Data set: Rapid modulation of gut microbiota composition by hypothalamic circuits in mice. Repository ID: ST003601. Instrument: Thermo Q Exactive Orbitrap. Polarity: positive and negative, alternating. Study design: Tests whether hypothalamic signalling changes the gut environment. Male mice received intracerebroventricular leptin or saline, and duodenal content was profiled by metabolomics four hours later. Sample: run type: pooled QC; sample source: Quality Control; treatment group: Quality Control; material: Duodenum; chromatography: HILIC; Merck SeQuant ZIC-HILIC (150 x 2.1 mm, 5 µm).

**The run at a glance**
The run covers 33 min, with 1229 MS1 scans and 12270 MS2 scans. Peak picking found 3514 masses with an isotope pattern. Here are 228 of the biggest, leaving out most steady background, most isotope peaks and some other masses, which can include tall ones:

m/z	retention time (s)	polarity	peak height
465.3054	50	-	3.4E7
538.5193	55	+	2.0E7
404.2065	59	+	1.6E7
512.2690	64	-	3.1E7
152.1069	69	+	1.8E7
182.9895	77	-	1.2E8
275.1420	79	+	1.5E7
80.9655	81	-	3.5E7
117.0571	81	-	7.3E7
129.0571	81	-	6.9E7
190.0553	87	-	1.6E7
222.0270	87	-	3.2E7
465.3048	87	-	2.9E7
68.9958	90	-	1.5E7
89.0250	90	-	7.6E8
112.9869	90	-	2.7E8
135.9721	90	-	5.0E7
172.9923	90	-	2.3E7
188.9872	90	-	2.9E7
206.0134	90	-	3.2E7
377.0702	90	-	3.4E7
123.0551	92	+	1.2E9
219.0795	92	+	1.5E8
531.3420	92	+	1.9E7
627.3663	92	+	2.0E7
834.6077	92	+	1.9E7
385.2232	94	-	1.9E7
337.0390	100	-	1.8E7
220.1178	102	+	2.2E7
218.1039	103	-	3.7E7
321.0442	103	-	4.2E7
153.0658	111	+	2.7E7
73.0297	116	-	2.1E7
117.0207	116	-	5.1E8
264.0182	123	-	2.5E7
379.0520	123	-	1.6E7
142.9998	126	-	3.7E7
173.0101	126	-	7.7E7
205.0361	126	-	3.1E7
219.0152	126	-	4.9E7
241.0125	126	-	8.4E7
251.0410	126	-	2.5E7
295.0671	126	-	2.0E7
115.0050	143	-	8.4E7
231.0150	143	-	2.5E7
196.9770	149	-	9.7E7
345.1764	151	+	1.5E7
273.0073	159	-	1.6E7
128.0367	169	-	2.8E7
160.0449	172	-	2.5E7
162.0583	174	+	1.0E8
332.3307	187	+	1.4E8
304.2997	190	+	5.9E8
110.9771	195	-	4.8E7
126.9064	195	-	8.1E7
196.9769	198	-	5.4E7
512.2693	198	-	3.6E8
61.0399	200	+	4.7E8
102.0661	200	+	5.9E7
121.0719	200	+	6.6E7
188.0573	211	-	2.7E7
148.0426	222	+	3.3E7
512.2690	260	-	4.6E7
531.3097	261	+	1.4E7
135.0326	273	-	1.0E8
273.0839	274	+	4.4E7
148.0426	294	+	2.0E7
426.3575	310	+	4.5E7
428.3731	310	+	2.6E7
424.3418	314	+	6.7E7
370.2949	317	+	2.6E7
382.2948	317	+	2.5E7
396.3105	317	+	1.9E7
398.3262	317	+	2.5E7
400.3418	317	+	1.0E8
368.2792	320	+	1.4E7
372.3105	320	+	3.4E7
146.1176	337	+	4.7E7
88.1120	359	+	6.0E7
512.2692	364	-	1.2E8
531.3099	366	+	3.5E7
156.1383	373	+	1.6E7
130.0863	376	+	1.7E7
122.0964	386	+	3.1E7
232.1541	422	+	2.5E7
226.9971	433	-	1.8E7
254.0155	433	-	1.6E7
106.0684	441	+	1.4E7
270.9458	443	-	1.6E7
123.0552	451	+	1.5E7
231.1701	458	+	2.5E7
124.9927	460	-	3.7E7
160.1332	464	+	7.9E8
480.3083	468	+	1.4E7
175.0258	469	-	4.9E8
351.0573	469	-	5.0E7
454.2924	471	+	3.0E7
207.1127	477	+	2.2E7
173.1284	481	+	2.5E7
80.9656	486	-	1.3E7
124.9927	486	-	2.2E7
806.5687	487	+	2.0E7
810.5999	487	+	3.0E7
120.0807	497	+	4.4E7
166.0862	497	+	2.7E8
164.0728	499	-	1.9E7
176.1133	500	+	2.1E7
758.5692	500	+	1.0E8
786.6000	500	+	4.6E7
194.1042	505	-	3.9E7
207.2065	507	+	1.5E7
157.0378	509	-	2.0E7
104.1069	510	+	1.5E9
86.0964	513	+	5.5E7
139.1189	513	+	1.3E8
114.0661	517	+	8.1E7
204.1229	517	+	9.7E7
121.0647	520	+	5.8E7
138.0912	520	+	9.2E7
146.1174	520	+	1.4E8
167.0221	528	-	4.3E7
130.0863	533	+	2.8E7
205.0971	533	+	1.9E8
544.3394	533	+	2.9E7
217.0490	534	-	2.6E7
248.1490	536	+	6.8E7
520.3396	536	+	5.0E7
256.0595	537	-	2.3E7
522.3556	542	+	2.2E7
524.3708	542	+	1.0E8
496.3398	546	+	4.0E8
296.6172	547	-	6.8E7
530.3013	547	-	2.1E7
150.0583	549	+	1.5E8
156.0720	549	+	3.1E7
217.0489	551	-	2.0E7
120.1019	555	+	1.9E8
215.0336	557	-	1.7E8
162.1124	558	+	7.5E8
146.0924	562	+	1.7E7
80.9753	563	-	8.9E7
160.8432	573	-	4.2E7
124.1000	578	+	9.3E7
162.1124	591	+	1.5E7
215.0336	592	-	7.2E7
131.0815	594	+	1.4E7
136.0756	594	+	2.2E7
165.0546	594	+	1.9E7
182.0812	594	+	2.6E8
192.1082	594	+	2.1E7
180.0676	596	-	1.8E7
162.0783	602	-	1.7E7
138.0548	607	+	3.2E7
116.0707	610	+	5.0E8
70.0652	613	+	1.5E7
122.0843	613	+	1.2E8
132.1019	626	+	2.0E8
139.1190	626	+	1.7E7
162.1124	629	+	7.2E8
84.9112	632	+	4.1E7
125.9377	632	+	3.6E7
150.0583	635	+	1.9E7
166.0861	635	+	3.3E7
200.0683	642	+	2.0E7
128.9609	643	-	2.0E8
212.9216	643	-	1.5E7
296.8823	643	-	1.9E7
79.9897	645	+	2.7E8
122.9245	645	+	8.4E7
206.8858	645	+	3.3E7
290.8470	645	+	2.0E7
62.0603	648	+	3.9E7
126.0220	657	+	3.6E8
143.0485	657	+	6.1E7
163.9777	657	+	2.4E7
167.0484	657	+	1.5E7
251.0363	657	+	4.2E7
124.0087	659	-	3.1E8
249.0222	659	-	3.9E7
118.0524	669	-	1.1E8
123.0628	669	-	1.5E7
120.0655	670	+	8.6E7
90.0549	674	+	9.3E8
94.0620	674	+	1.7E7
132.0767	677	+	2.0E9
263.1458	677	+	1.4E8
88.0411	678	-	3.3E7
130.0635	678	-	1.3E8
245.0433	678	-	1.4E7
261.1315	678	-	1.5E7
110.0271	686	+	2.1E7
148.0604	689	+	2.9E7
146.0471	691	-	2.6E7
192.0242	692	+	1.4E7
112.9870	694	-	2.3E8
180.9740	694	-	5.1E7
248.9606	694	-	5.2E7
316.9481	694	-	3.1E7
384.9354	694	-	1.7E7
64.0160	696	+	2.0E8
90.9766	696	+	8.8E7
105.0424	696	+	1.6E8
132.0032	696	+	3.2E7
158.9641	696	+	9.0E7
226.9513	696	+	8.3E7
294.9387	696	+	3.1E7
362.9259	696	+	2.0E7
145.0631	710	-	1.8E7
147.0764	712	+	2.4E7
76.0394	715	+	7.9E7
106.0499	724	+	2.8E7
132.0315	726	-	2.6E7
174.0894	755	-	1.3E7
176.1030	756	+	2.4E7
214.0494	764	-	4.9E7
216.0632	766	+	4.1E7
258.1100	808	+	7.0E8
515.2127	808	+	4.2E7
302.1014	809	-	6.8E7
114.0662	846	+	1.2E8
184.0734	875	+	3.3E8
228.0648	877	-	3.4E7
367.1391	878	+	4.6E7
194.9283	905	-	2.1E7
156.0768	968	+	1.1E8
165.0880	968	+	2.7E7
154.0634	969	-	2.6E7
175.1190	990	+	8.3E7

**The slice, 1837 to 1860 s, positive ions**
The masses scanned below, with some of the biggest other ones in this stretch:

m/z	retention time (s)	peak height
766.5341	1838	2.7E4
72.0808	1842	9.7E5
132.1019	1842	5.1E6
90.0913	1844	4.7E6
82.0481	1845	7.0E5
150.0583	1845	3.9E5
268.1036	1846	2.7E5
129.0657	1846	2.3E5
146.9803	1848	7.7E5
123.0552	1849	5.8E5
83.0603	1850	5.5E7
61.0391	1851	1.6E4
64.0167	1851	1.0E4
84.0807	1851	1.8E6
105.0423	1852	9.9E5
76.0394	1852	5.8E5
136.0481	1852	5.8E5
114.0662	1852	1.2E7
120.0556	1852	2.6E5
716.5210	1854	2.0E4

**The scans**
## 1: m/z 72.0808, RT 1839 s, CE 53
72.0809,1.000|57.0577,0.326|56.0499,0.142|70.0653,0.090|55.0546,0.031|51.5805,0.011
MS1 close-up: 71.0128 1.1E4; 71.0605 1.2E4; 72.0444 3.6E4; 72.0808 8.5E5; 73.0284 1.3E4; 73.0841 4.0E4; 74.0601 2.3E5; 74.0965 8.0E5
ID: The ion is C4H10N+. Estimated probability 1.00.
Fragment ions: 55.0546 = C4H7+ (NH3 lost); 56.0499 = C3H6N+ (CH4 lost); 72.0809 = precursor

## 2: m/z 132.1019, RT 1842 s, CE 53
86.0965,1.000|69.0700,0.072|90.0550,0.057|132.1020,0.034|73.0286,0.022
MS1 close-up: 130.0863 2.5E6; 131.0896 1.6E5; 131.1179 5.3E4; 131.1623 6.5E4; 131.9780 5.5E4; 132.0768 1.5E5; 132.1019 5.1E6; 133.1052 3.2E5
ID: [M+H]+ of C6H13NO2; a weak lead is Leucine, CC(C)CC(N)C(=O)O or something close to it. Estimated probability 0.55. Likely class: Carboxylic acids and derivatives.
Ranked candidates for C6H13NO2 [M+H]+: Leucine, CC(C)CC(N)C(=O)O: 39%; Isoleucine, CCC(C)C(N)C(=O)O: 10%; none of these: 51%
Fragment ions: 69.0700 = C5H9+ (CH5NO2 lost); 86.0965 = C5H12N+ (CH2O2 lost); 90.0550 = C3H8NO2+ (C3H6 lost); 132.1020 = precursor

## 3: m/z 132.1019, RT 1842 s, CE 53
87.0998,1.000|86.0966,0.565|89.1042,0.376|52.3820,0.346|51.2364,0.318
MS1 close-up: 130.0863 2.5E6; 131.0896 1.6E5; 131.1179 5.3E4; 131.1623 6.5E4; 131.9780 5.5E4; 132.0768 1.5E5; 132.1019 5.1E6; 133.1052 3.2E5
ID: Likely formula C6H13NO2 ([M+H]+, ion C6H14NO2+). Some main peaks are unassigned, so the spectrum may be mixed.

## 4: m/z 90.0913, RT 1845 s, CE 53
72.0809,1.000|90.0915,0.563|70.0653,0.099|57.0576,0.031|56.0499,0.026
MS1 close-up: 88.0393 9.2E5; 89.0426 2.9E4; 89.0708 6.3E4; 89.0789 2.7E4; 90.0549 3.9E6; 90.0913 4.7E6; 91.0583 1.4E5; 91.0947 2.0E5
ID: [M+H]+ of C4H11NO, probably Dimethylethanolamine, CN(C)CCO. Estimated probability 0.77. Likely class: Organonitrogen compounds.
Ranked candidates for C4H11NO [M+H]+: Dimethylethanolamine, CN(C)CCO: 77%; none of these: 23%
Fragment ions: 72.0809 = C4H10N+ (H2O lost); 90.0915 = precursor

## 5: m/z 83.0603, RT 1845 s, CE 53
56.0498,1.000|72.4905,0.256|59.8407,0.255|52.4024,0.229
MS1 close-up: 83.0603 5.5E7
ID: Likely formula C4H6N2 ([M+H]+, ion C4H7N2+). This scan alone may not settle the call. Estimated probability 0.71.
Ranked candidates for C4H6N2 [M+H]+: Fomepizole, Cc1cn[nH]c1: 33%; 1-Methylimidazole, Cn1ccnc1: 7%; 4-methylimidazole, Cc1cnc[nH]1: 3%; none of these: 57%
Fragment ions: 56.0498 = C3H6N+ (HCN lost)

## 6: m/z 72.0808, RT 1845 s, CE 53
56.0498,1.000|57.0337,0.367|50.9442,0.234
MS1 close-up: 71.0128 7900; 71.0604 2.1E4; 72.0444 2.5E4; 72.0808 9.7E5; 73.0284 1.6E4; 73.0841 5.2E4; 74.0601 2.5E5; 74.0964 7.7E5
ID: The ion is C4H10N+. Possibly formed in the source. Estimated probability 0.92.
Fragment ions: 56.0498 = C3H6N+ (CH4 lost)

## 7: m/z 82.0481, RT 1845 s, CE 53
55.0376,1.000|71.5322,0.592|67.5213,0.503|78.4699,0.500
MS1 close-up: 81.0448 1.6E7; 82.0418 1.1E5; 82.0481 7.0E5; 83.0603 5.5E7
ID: The ion is C4H5N2+. The selected precursor is its M+1 isotope peak.

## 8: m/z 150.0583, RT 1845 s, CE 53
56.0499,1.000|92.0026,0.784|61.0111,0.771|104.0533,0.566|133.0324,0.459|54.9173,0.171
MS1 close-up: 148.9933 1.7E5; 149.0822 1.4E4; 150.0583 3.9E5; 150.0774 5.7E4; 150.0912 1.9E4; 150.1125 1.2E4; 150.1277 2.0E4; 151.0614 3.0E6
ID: Losses from the precursor: NH3 to 133.0324, CH2O2 to 104.0533. Small ions: 56.0499 C3H6N+. No confident formula. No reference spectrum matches.

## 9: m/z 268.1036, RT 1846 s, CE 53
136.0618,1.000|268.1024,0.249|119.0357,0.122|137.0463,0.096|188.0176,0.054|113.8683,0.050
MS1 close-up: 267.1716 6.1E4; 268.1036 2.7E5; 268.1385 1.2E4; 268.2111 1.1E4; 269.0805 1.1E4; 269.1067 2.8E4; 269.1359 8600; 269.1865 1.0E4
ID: [M+H]+ of C10H13N5O4, probably Adenosine, Nc1ncnc2c1ncn2C1OC(CO)C(O)C1O. Estimated probability 0.84. Likely class: Purine nucleosides.
Ranked candidates for C10H13N5O4 [M+H]+: Adenosine, Nc1ncnc2c1ncn2C1OC(CO)C(O)C1O: 84%; none of these: 16%
Fragment ions: 119.0357 = C5H3N4+; 136.0618 = C5H6N5+ protonated adenine; 137.0463 = C5H5N4O+; 268.1024 = precursor

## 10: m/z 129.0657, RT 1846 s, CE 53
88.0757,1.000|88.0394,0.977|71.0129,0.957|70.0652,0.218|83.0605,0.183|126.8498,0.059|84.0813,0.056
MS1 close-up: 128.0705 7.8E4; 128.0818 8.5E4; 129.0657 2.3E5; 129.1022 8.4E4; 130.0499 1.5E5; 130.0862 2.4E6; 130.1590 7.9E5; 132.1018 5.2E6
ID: The ion is C5H9N2O2+. Estimated probability 1.00. Likely class: Carboxylic acids and derivatives.
Fragment ions: 70.0652 = C4H8N+ (CHNO2 lost); 71.0129 = C3H3O2+ (C2H6N2 lost); 83.0605 = C4H7N2+ (CH2O2 lost); 88.0394 = C3H6NO2+ (C2H3N lost)

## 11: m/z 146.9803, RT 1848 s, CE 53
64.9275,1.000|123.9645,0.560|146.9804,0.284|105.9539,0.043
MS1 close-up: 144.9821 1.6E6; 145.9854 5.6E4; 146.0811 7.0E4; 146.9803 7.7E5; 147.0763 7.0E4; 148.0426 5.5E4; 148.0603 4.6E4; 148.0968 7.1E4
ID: Reads as inorganic or metal-containing ion. Estimated probability 0.80.

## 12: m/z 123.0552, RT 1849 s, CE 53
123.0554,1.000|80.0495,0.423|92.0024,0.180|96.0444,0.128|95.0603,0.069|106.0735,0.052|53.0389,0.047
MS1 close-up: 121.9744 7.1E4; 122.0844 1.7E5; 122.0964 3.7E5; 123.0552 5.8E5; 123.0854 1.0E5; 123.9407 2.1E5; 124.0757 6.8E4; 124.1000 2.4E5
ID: [M+H]+ of C6H6N2O, probably Nicotinamide, NC(=O)c1cccnc1. Estimated probability 0.89. Likely class: Pyridines and derivatives.
Ranked candidates for C6H6N2O [M+H]+: Nicotinamide, NC(=O)c1cccnc1: 89%; Isonicotinamide, NC(=O)c1ccncc1: 4%; none of these: 7%
Fragment ions: 53.0389 = C4H5+ (C2H2N2O lost); 80.0495 = C5H6N+ (HNCO lost); 95.0603 = C5H7N2+ (CO lost); 96.0444 = C5H6NO+ (HCN lost); 123.0554 = precursor

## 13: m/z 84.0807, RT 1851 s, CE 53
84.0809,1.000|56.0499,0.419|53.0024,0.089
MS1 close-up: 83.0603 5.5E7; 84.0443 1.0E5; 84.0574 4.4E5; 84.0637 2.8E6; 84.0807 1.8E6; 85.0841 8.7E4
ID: Best ion formula, uncertain: C5H10N+. Possibly formed in the source. Estimated probability 0.72. The spectrum may be mixed.
Fragment ions: 56.0499 = C3H6N+ (C2H4 lost); 84.0809 = precursor

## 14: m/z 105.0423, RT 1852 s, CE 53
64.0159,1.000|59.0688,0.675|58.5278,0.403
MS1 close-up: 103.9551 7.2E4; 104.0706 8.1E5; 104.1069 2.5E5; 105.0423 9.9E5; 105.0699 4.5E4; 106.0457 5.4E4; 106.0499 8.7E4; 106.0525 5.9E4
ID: Best ion formula, uncertain: C4H6N2Na+.

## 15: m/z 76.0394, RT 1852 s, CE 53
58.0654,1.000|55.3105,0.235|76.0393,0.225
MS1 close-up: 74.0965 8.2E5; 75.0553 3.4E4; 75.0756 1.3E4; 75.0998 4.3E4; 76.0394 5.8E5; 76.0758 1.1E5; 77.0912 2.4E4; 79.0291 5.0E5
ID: The ion is C2H6NO2+. This scan alone may not settle the call. Some main peaks are unassigned, so the spectrum may be mixed.

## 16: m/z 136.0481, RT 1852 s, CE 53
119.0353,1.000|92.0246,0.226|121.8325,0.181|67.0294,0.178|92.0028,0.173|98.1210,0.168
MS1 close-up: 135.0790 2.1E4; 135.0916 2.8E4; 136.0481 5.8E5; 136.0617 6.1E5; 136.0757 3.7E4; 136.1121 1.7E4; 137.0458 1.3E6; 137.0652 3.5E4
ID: The ion is C4H7N3NaO+. This ion alone may not settle the call. The spectrum may be mixed.

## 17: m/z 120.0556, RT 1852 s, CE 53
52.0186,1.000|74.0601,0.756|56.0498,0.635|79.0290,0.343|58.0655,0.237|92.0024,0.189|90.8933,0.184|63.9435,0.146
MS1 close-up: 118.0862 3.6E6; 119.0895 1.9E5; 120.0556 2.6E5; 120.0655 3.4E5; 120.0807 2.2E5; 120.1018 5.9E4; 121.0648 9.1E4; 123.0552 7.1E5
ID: The ion is C6H6N3+. This scan alone may not settle the call. The spectrum may be mixed.

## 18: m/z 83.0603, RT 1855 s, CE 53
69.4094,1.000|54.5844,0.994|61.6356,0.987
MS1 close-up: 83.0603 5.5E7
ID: The ion is C4H7N2+. This scan alone may not settle the call. Some main peaks are unassigned, so the spectrum may be mixed.

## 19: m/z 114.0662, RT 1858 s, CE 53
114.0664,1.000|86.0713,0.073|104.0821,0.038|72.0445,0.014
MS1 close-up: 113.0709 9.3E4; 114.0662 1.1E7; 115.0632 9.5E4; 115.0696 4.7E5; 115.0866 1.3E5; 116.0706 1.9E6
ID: [M+H]+ of C4H7N3O, probably Creatinine, CN1CC(=O)NC1=N. Estimated probability 0.71.
Ranked candidates: Creatinine, CN1CC(=O)NC1=N as [M+H]+: 71%; Creatine, CN(CC(=O)O)C(=N)N as [M+H-H2O]+: 5%; none of these: 24%
Fragment ions: 72.0445 = C3H6NO+ (CH2N2 lost); 86.0713 = C3H8N3+ (CO lost); 114.0664 = precursor

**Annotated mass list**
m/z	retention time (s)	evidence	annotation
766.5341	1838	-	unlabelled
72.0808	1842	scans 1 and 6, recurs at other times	C4H10N+ (perhaps background, or a peak's tail)
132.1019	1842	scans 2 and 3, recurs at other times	tentatively Leucine or an isomer, C6H13NO2 [M+H]+ (perhaps background, or a peak's tail)
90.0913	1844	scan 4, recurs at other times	likely Dimethylethanolamine, C4H11NO [M+H]+ (perhaps background, or a peak's tail)
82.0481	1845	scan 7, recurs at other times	perhaps an isotope peak of C4H5N2+ (perhaps background, or a peak's tail)
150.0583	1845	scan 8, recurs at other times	unlabelled (perhaps background, or a peak's tail)
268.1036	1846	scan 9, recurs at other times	likely Adenosine, C10H13N5O4 [M+H]+ (perhaps background, or a peak's tail)
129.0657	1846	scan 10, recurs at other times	C5H9N2O2+ (perhaps background, or a peak's tail)
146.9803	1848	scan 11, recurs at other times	probably an inorganic or metal-containing ion (perhaps background, or a peak's tail)
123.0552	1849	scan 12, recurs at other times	likely Nicotinamide, C6H6N2O [M+H]+ (perhaps background, or a peak's tail)
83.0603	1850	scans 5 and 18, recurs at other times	probably C4H6N2 [M+H]+ (perhaps background, or a peak's tail)
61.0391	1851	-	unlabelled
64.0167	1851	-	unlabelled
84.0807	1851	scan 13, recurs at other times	tentatively C5H10N+ (the spectrum may be mixed) (perhaps background, or a peak's tail)
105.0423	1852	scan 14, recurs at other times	tentatively C4H6N2Na+ (perhaps background, or a peak's tail)
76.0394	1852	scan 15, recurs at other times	probably C2H6NO2+ (the spectrum may be mixed) (perhaps background, or a peak's tail)
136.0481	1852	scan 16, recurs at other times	probably C4H7N3NaO+ (the spectrum may be mixed) (perhaps background, or a peak's tail)
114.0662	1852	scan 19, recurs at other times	likely Creatinine, C4H7N3O [M+H]+ (perhaps background, or a peak's tail)
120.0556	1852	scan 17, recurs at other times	probably C6H6N3+ (the spectrum may be mixed) (perhaps background, or a peak's tail)
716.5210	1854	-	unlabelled